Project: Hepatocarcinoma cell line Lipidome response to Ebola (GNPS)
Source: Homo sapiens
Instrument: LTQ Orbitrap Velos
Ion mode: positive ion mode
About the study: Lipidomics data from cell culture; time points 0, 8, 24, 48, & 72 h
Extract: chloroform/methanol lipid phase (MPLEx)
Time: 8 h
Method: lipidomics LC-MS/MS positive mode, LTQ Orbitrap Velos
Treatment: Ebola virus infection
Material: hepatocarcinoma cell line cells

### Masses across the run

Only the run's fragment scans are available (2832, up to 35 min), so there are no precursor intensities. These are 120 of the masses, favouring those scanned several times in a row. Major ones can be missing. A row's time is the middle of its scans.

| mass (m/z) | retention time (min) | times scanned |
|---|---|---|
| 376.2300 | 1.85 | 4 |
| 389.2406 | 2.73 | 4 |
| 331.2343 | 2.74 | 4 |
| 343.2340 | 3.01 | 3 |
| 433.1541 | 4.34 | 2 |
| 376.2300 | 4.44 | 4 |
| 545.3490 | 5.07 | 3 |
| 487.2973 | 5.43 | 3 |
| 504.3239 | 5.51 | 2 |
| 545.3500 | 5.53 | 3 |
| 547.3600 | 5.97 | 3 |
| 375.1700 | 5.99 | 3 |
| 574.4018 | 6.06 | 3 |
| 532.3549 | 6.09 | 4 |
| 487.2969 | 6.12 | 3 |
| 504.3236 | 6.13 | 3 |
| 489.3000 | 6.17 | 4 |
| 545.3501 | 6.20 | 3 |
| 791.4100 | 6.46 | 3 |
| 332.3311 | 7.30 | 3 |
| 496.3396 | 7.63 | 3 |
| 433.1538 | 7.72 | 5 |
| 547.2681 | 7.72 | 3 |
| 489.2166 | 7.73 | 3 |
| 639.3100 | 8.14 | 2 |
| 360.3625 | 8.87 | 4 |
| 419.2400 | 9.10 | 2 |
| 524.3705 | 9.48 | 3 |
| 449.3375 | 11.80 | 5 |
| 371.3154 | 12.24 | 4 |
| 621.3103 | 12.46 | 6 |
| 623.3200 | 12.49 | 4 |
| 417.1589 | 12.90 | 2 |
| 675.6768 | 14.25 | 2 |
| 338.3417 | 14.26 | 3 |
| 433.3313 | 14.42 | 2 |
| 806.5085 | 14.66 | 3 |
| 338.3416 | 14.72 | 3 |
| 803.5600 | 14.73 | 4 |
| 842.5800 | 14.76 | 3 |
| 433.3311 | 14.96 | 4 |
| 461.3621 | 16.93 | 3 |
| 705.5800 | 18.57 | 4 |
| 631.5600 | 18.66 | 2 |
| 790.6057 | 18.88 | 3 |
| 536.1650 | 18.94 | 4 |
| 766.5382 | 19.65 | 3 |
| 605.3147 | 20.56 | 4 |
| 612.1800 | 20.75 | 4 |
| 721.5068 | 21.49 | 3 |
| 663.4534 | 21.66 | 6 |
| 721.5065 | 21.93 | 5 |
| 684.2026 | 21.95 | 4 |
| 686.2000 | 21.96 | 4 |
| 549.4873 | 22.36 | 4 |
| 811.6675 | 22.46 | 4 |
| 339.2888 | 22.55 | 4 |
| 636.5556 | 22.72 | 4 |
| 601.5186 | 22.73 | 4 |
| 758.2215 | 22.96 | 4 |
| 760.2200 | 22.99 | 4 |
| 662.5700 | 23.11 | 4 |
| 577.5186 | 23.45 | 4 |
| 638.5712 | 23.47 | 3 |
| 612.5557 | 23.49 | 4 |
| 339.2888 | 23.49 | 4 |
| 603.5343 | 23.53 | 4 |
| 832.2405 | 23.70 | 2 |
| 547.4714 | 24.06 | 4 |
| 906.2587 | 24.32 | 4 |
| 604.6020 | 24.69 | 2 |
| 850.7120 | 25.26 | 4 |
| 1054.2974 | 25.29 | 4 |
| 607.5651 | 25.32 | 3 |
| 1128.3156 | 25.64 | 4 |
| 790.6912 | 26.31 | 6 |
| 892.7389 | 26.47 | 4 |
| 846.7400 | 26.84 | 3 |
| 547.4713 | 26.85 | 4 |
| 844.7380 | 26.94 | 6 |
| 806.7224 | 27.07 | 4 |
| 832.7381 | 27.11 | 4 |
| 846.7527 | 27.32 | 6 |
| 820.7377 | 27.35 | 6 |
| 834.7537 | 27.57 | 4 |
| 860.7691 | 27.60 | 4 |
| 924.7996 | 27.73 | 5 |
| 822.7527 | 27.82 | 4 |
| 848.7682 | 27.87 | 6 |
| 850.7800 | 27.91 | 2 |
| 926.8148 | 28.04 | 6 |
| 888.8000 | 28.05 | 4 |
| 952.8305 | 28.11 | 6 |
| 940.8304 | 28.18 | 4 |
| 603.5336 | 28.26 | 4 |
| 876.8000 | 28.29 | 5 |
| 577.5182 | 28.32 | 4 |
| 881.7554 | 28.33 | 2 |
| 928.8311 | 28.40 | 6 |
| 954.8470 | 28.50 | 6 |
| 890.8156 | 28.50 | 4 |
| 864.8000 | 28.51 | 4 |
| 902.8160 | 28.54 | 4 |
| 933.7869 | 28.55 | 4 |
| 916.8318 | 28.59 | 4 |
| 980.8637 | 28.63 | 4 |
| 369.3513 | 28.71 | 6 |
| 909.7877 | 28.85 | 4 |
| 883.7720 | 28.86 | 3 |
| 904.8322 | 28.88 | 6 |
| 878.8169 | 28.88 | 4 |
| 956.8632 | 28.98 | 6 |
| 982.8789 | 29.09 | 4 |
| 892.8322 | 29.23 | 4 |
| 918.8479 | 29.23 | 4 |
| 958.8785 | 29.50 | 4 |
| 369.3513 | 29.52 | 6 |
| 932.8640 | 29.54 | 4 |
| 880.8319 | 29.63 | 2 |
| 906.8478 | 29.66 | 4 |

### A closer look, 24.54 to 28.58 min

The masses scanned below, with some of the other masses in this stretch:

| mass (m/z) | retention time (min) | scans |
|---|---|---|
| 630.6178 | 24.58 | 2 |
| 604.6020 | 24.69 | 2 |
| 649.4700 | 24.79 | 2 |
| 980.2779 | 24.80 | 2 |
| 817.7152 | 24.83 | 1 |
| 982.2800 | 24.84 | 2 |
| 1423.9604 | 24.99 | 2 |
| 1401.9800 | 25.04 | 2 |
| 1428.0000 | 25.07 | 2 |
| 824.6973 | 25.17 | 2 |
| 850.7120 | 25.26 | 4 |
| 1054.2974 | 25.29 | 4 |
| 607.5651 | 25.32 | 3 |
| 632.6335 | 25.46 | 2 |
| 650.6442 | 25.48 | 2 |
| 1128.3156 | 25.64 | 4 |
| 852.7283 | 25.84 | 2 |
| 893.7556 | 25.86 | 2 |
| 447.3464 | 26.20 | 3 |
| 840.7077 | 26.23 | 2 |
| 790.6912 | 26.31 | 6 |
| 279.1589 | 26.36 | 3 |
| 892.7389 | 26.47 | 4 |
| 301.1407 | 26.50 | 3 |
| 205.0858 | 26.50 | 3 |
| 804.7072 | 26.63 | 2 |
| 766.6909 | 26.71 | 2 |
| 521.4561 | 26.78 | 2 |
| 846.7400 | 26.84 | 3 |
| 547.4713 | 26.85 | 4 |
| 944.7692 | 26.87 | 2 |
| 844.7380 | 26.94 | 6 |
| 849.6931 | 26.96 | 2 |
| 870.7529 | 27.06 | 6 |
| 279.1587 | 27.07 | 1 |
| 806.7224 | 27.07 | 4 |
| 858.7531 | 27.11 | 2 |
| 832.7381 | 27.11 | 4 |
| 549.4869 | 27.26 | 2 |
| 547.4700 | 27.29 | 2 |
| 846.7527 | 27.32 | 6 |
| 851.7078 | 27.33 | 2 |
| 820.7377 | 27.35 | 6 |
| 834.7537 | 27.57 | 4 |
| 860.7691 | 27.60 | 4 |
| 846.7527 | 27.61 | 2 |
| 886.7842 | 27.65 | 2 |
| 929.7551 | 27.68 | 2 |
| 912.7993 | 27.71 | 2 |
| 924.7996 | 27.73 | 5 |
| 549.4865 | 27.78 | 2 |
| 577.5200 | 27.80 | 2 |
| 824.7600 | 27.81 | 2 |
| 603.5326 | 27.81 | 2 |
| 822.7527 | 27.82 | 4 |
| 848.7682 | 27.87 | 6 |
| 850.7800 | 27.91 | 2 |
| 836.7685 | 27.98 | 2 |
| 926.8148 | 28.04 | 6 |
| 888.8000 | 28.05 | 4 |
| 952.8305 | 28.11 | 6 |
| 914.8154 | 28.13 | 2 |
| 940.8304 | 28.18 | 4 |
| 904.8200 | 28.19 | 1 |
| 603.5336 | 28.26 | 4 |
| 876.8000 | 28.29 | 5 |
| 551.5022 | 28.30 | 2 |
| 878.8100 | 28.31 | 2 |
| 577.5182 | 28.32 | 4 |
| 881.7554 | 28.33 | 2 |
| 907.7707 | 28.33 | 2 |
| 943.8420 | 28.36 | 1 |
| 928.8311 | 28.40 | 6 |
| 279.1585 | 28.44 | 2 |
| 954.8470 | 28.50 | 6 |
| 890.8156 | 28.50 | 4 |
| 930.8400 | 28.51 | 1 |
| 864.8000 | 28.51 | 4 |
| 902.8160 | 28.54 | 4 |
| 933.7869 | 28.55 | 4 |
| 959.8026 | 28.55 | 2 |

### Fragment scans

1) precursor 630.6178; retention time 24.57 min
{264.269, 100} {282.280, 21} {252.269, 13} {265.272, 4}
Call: ceramide; Cer 18:1;O2/24:1; C42H81NO3; [M+H-H2O]+. Double-bond positions are not determined.
Assigned peaks: 282.280 C18H36NO+; 264.269 C18H34N+; 252.269 C17H34N+

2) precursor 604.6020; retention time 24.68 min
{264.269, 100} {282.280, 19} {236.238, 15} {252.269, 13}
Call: ceramide; Cer 18:1;O2/22:0; C40H79NO3; [M+H-H2O]+.
Assigned peaks: 282.280 C18H36NO+; 264.269 C18H34N+; 252.269 C17H34N+; 236.238 C16H30N+

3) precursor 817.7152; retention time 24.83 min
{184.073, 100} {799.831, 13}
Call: Fragments are those of a sphingomyelin. Mass fits SM 42:0;O2, C47H97N2O6P, as [M+H]+. Only the total of carbons and double bonds is known.

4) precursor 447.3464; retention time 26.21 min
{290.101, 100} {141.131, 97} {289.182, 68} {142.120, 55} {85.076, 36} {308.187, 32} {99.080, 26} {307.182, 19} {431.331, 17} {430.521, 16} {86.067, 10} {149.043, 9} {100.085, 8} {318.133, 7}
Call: Ion formula probably C28H47O4+. This scan alone may not settle the call. Much of the strong signal is not assigned to this ion.

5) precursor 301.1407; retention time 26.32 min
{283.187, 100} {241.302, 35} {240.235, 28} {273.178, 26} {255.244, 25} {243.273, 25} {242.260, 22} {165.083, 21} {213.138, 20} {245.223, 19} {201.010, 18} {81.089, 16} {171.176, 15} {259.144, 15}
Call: Ion formula probably C16H22NaO4+. This scan alone may not settle the call. Much of the strong signal is not assigned to this ion.

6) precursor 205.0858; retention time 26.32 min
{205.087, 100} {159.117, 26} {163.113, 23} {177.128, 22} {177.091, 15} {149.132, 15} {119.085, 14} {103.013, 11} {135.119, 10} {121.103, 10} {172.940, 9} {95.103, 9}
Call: Ion formula probably C12H13O3+. This scan alone may not settle the call.

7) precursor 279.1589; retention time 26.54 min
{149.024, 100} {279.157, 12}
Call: C16H23O4+; most likely C16H22O4 as [M+H]+. No structure assigned. Confidence 0.77. Class: Benzene and substituted derivatives.
Assigned peaks: 279.157 precursor; 149.024 C8H5O3+
Possible structures for C16H22O4 [M+H]+ (probability): 27% Dibutyl phthalate, CCCCOC(=O)c1ccccc1C(=O)OCCCC; 7% Diisobutyl phthalate, CC(C)COC(=O)c1ccccc1C(=O)OCC(C)C; 7% Octyl hydrogen phthalate, CCCCCCCCOC(=O)c1ccccc1C(=O)O; 59% none of these

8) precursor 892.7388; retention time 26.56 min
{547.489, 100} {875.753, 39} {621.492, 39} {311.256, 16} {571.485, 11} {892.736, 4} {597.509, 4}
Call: Ion formula probably C57H98NO6+. This scan alone may not settle the call.

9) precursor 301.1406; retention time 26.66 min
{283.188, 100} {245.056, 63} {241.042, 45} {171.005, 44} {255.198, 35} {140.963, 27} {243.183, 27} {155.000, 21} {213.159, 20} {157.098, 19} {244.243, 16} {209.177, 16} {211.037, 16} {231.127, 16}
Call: Ion formula probably C16H22NaO4+.

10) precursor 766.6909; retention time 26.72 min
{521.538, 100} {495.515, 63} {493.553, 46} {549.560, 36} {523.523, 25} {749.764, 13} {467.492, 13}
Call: Ion formula probably C47H92NO6+. This scan alone may not settle the call.

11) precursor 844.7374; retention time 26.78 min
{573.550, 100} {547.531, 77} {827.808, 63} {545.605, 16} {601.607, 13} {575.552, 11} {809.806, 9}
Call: Ion formula probably C53H98NO6+. This scan alone may not settle the call. Confidence 0.79.
Assigned peaks: 573.550 C38H71NO2+•

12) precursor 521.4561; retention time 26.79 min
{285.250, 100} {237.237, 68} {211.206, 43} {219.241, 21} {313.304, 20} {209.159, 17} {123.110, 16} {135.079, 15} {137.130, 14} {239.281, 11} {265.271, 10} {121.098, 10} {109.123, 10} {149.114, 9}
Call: Ion formula probably C33H61O4+.

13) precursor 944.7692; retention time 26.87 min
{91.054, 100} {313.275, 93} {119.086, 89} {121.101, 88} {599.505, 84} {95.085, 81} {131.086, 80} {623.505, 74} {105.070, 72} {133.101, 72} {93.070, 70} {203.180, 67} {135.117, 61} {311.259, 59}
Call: Level 3: TG 58:10 | C61H98O6 | [M+NH4]+.
Assigned peaks: 623.505 C41H67O4+; 599.505 C39H67O4+; 313.275 C19H37O3+; 311.259 C19H35O3+; 203.180 C15H23+; 135.117 C10H15+; 133.101 C10H13+; 131.086 C10H11+; 121.101 C9H13+; 119.086 C9H11+; 105.070 C8H9+; 95.085 C7H11+; 93.070 C7H9+; 91.054 C7H7+

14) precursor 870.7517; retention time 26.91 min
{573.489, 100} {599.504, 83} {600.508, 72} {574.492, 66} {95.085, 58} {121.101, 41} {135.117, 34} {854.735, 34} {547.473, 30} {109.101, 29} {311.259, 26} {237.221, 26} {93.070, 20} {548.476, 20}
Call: Level 3: TG 52:5 | C55H96O6 | [M+NH4]+.
Assigned peaks: 854.735 C55H98O6+•; 599.504 C39H67O4+; 573.489 C37H65O4+; 547.473 C35H63O4+; 311.259 C19H35O3+; 237.221 C16H29O+; 135.117 C10H15+; 121.101 C9H13+; 109.101 C8H13+; 95.085 C7H11+; 93.070 C7H9+

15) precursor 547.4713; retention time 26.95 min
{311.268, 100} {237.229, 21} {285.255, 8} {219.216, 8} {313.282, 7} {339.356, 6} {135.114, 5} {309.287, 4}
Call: The ion is C35H63O4+. This scan alone may not settle the call. Much of the strong signal is not assigned to this ion.

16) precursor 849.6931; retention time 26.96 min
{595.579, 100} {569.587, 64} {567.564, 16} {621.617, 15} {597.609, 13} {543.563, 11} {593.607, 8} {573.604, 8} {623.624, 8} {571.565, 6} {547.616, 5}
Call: Ion formula probably C53H94NaO6+.
Assigned peaks: 621.617 C41H81O3+; 595.579 C40H76NaO+; 571.565 C36H75O4+; 569.587 C37H77O3+

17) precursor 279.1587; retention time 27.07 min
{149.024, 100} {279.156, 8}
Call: C16H23O4+; most likely C16H22O4 as [M+H]+. No structure assigned. Confidence 0.77. Class: Benzene and substituted derivatives.
Assigned peaks: 149.024 C8H5O3+
Possible structures for C16H22O4 [M+H]+ (probability): 27% Dibutyl phthalate, CCCCOC(=O)c1ccccc1C(=O)OCCCC; 8% Diisobutyl phthalate, CC(C)COC(=O)c1ccccc1C(=O)OCC(C)C; 7% Octyl hydrogen phthalate, CCCCCCCCOC(=O)c1ccccc1C(=O)O; 58% none of these

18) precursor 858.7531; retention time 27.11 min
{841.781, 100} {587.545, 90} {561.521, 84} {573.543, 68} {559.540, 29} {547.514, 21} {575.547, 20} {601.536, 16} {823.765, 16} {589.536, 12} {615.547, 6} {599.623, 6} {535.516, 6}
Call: Ion formula probably C54H100NO6+. This scan alone may not settle the call.

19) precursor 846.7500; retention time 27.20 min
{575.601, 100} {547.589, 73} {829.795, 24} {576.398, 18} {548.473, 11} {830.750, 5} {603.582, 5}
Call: The ion is C53H100NO6+. This scan alone may not settle the call.

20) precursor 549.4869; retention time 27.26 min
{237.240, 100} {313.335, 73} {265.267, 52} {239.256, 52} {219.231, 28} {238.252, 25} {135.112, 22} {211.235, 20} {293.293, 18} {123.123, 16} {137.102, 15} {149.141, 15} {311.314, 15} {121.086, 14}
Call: Ion formula probably C35H65O4+. This scan alone may not settle the call.

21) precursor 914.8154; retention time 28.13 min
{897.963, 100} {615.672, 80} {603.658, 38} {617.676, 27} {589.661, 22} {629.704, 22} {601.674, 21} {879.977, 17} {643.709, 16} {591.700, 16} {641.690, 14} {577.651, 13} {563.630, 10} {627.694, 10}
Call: Ion formula probably C58H108NO6+.

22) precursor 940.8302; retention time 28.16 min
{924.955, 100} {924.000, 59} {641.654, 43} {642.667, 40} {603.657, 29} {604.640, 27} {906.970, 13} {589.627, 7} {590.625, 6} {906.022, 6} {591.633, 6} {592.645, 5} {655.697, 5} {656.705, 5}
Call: Ion formula probably C60H110NO6+. This scan alone may not settle the call. Much of the strong signal is not assigned to this ion.

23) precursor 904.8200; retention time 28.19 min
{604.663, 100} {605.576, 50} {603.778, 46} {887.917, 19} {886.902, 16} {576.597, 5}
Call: Ion formula probably C57H108NO6+. What was isolated is the M+2 isotope of that ion.

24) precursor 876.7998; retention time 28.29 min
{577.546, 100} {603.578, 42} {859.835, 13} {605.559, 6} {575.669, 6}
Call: The ion is C55H106NO6+. This scan alone may not settle the call.

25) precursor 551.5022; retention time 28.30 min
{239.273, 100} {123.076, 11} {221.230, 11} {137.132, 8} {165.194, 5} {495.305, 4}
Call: Ion formula probably C35H67O4+. Confidence 0.86.
Assigned peaks: 239.273 C17H35+; 137.132 C10H17+

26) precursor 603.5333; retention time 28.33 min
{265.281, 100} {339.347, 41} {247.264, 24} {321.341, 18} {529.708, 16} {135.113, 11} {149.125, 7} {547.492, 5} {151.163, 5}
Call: Ion formula probably C39H71O4+.

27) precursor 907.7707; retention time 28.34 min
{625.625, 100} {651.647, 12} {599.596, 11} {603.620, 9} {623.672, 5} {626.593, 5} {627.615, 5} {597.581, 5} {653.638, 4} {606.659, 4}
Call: C57H104NaO6+; most likely C57H104O6 as [M+Na]+. No structure assigned. Confidence 0.91. Class: Glycerolipids. This scan alone may not settle the call.
Assigned peaks: 651.647 C46H83O+; 625.625 C42H82NaO+; 623.672 C42H87O2+; 597.581 C38H77O4+

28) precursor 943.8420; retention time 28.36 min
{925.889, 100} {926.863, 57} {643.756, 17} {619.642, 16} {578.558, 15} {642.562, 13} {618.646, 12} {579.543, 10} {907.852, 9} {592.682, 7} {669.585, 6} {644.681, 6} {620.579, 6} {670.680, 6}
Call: Ion formula probably C59H111N2O6+. Another ion of the same compound would help confirm this. Much of the strong signal is not assigned to this ion.

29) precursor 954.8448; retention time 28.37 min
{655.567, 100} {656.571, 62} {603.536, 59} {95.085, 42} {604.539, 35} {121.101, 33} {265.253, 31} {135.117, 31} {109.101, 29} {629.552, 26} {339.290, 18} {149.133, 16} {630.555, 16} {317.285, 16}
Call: [M+NH4]+ of TG 58:5, C61H108O6 (rule-based lipid annotation). Sum composition; the individual chains are not resolved.
Assigned peaks: 655.567 C43H75O4+; 629.552 C41H73O4+; 603.536 C39H71O4+; 339.290 C21H39O3+; 317.285 C22H37O+; 265.253 C18H33O+; 149.133 C11H17+; 135.117 C10H15+; 121.101 C9H13+; 109.101 C8H13+; 95.085 C7H11+

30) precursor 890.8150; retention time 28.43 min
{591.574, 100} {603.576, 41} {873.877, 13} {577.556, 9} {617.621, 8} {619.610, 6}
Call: C56H108NO6+; most likely C56H104O6 as [M+NH4]+. No structure assigned. This scan alone may not settle the call. Confidence 0.74.
Assigned peaks: 591.574 C39H75O3+; 577.556 C38H73O3+

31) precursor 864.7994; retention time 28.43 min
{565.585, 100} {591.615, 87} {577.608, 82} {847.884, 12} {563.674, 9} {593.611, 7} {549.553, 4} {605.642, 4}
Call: The ion is C54H106NO6+. This scan alone may not settle the call.

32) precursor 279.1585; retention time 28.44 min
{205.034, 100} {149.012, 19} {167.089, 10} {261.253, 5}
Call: The ion is C16H23O4+. This scan alone may not settle the call. Much of the strong signal is not assigned to this ion.

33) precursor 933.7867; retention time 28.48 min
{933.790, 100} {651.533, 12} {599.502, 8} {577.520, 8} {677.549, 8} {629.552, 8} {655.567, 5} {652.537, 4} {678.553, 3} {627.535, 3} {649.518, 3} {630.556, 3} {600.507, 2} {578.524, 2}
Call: C59H106NaO6+; most likely C59H106O6 as [M+Na]+. No structure assigned. Confidence 0.87. Class: Glycerolipids.
Assigned peaks: 933.790 precursor; 677.549 C43H74NaO4+; 655.567 C43H75O4+; 649.518 C41H70NaO4+; 629.552 C41H73O4+; 577.520 C37H69O4+

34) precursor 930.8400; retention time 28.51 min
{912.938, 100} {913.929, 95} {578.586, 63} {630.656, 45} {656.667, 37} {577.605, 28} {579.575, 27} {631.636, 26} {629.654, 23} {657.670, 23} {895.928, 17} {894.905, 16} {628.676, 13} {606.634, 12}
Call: Ion formula probably C59H110NO6+. What was isolated is the M+2 isotope of that ion.

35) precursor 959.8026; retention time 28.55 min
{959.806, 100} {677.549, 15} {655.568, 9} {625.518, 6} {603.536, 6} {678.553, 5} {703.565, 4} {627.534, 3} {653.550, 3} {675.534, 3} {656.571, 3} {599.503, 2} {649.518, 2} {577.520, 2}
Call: Elutes with scan 29, and the two masses fit one molecule, C61H108O6, as [M+NH4]+ there and [M+Na]+ here. The ion is then C61H108NaO6+.
Assigned peaks: 959.806 precursor; 703.565 C45H76NaO4+; 675.534 C43H72NaO4+; 655.568 C43H75O4+; 603.536 C39H71O4+; 577.520 C37H69O4+

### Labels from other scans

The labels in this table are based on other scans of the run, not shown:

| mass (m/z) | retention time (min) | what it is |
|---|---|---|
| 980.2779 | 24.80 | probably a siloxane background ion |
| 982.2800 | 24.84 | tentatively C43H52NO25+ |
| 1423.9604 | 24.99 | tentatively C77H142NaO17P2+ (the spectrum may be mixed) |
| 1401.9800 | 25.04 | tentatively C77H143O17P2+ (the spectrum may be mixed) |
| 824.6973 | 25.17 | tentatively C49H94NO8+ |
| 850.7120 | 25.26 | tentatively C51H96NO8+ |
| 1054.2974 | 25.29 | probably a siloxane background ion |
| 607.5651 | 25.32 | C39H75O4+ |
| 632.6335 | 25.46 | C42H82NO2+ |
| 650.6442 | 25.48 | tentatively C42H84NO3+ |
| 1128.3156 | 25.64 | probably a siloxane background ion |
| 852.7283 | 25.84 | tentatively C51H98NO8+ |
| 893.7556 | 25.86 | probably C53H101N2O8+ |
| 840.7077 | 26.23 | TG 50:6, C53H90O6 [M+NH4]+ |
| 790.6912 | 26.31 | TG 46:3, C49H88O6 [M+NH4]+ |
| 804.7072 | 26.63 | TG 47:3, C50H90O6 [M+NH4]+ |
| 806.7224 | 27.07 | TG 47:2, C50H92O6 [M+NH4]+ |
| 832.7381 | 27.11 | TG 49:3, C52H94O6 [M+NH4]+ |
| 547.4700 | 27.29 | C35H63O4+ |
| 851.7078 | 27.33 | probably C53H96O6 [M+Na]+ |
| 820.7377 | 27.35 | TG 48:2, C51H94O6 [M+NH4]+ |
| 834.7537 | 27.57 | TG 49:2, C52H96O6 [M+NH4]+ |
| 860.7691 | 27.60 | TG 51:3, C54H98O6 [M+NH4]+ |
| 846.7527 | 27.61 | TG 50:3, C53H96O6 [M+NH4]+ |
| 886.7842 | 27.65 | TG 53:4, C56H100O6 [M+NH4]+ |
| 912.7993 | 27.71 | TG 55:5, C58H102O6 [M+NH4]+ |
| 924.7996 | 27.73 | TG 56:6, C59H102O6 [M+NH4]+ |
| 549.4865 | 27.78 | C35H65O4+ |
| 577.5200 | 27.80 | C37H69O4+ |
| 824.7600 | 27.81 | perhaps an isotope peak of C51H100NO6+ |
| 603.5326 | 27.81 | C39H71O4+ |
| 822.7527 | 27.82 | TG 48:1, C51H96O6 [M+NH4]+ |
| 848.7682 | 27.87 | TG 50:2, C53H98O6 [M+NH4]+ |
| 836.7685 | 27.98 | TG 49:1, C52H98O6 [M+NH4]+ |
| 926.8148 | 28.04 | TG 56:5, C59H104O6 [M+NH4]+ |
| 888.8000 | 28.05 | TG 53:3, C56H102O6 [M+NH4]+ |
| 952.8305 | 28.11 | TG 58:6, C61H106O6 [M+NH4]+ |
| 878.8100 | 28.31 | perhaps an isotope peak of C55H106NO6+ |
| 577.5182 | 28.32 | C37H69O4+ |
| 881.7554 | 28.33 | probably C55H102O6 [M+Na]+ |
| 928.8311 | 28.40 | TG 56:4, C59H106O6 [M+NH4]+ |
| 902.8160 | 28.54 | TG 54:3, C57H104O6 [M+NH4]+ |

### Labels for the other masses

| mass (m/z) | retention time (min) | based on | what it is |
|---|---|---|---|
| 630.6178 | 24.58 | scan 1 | Cer 18:1;O2/24:1, C42H81NO3 [M+H-H2O]+ |
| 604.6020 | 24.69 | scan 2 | Cer 18:1;O2/22:0, C40H79NO3 [M+H-H2O]+ |
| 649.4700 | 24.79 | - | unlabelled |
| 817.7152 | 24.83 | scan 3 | SM 42:0;O2, C47H97N2O6P [M+H]+ |
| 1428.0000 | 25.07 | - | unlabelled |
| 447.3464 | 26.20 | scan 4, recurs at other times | tentatively C28H47O4+ (the spectrum may be mixed) (perhaps background, or a peak's tail) |
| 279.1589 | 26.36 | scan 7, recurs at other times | probably C16H22O4 [M+H]+ (perhaps background, or a peak's tail) |
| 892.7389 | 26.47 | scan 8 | tentatively C57H98NO6+ |
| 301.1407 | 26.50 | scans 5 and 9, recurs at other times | tentatively C16H22NaO4+ (the spectrum may be mixed) (perhaps background, or a peak's tail) |
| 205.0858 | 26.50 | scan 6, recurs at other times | tentatively C12H13O3+ (perhaps background, or a peak's tail) |
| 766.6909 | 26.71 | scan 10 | tentatively C47H92NO6+ |
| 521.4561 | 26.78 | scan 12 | tentatively C33H61O4+ |
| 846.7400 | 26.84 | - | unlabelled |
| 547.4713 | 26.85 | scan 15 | probably C35H63O4+ (the spectrum may be mixed) |
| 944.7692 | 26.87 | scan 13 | TG 58:10, C61H98O6 [M+NH4]+ |
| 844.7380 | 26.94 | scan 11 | tentatively C53H98NO6+ |
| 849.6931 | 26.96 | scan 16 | tentatively C53H94NaO6+ |
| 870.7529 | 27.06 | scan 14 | TG 52:5, C55H96O6 [M+NH4]+ |
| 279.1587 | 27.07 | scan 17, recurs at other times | probably C16H22O4 [M+H]+ (perhaps background, or a peak's tail) |
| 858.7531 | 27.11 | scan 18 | tentatively C54H100NO6+ |
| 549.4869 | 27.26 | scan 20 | tentatively C35H65O4+ |
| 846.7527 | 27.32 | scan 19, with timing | probably [M+NH4]+ of the molecule that gives 851.7078 (C53H96O6) |
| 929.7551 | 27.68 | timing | probably [M+Na]+ of the molecule that gives 924.7996 (TG 56:6) |
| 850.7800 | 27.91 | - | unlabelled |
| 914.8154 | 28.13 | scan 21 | tentatively C58H108NO6+ |
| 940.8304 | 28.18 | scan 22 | tentatively C60H110NO6+ (the spectrum may be mixed) |
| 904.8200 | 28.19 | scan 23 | perhaps an isotope peak of C57H108NO6+ |
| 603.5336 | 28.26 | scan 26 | tentatively C39H71O4+ |
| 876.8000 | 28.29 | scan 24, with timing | probably [M+NH4]+ of the molecule that gives 881.7554 (C55H102O6) |
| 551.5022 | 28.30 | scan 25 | tentatively C35H67O4+ |
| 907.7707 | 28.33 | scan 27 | probably C57H104O6 [M+Na]+ |
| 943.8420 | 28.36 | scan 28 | tentatively C59H111N2O6+ (the spectrum may be mixed) |
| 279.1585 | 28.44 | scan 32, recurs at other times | probably C16H23O4+ (the spectrum may be mixed) (perhaps background, or a peak's tail) |
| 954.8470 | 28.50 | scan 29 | TG 58:5, C61H108O6 [M+NH4]+ |
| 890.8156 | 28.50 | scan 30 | probably C56H104O6 [M+NH4]+ |
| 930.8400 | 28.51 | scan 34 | perhaps an isotope peak of C59H110NO6+ |
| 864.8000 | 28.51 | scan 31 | probably C54H106NO6+ |
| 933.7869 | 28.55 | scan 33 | probably C59H106O6 [M+Na]+ |
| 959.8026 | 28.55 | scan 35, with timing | probably [M+Na]+ of the molecule that gives 954.8470 (TG 58:5) |

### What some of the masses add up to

- At 27.33 min, 2 masses probably come from one molecule, C53H96O6: 851.7078 [M+Na]+ and 846.7527 [M+NH4]+.
- At 27.73 min, 2 masses probably come from one molecule, TG 56:6 (C59H102O6): 924.7996 [M+NH4]+ and 929.7551 [M+Na]+.
- At 28.33 min, 2 masses probably come from one molecule, C55H102O6: 881.7554 [M+Na]+ and 876.8000 [M+NH4]+.
- At 28.50 min, 2 masses probably come from one molecule, TG 58:5 (C61H108O6): 954.8470 [M+NH4]+ and 959.8026 [M+Na]+.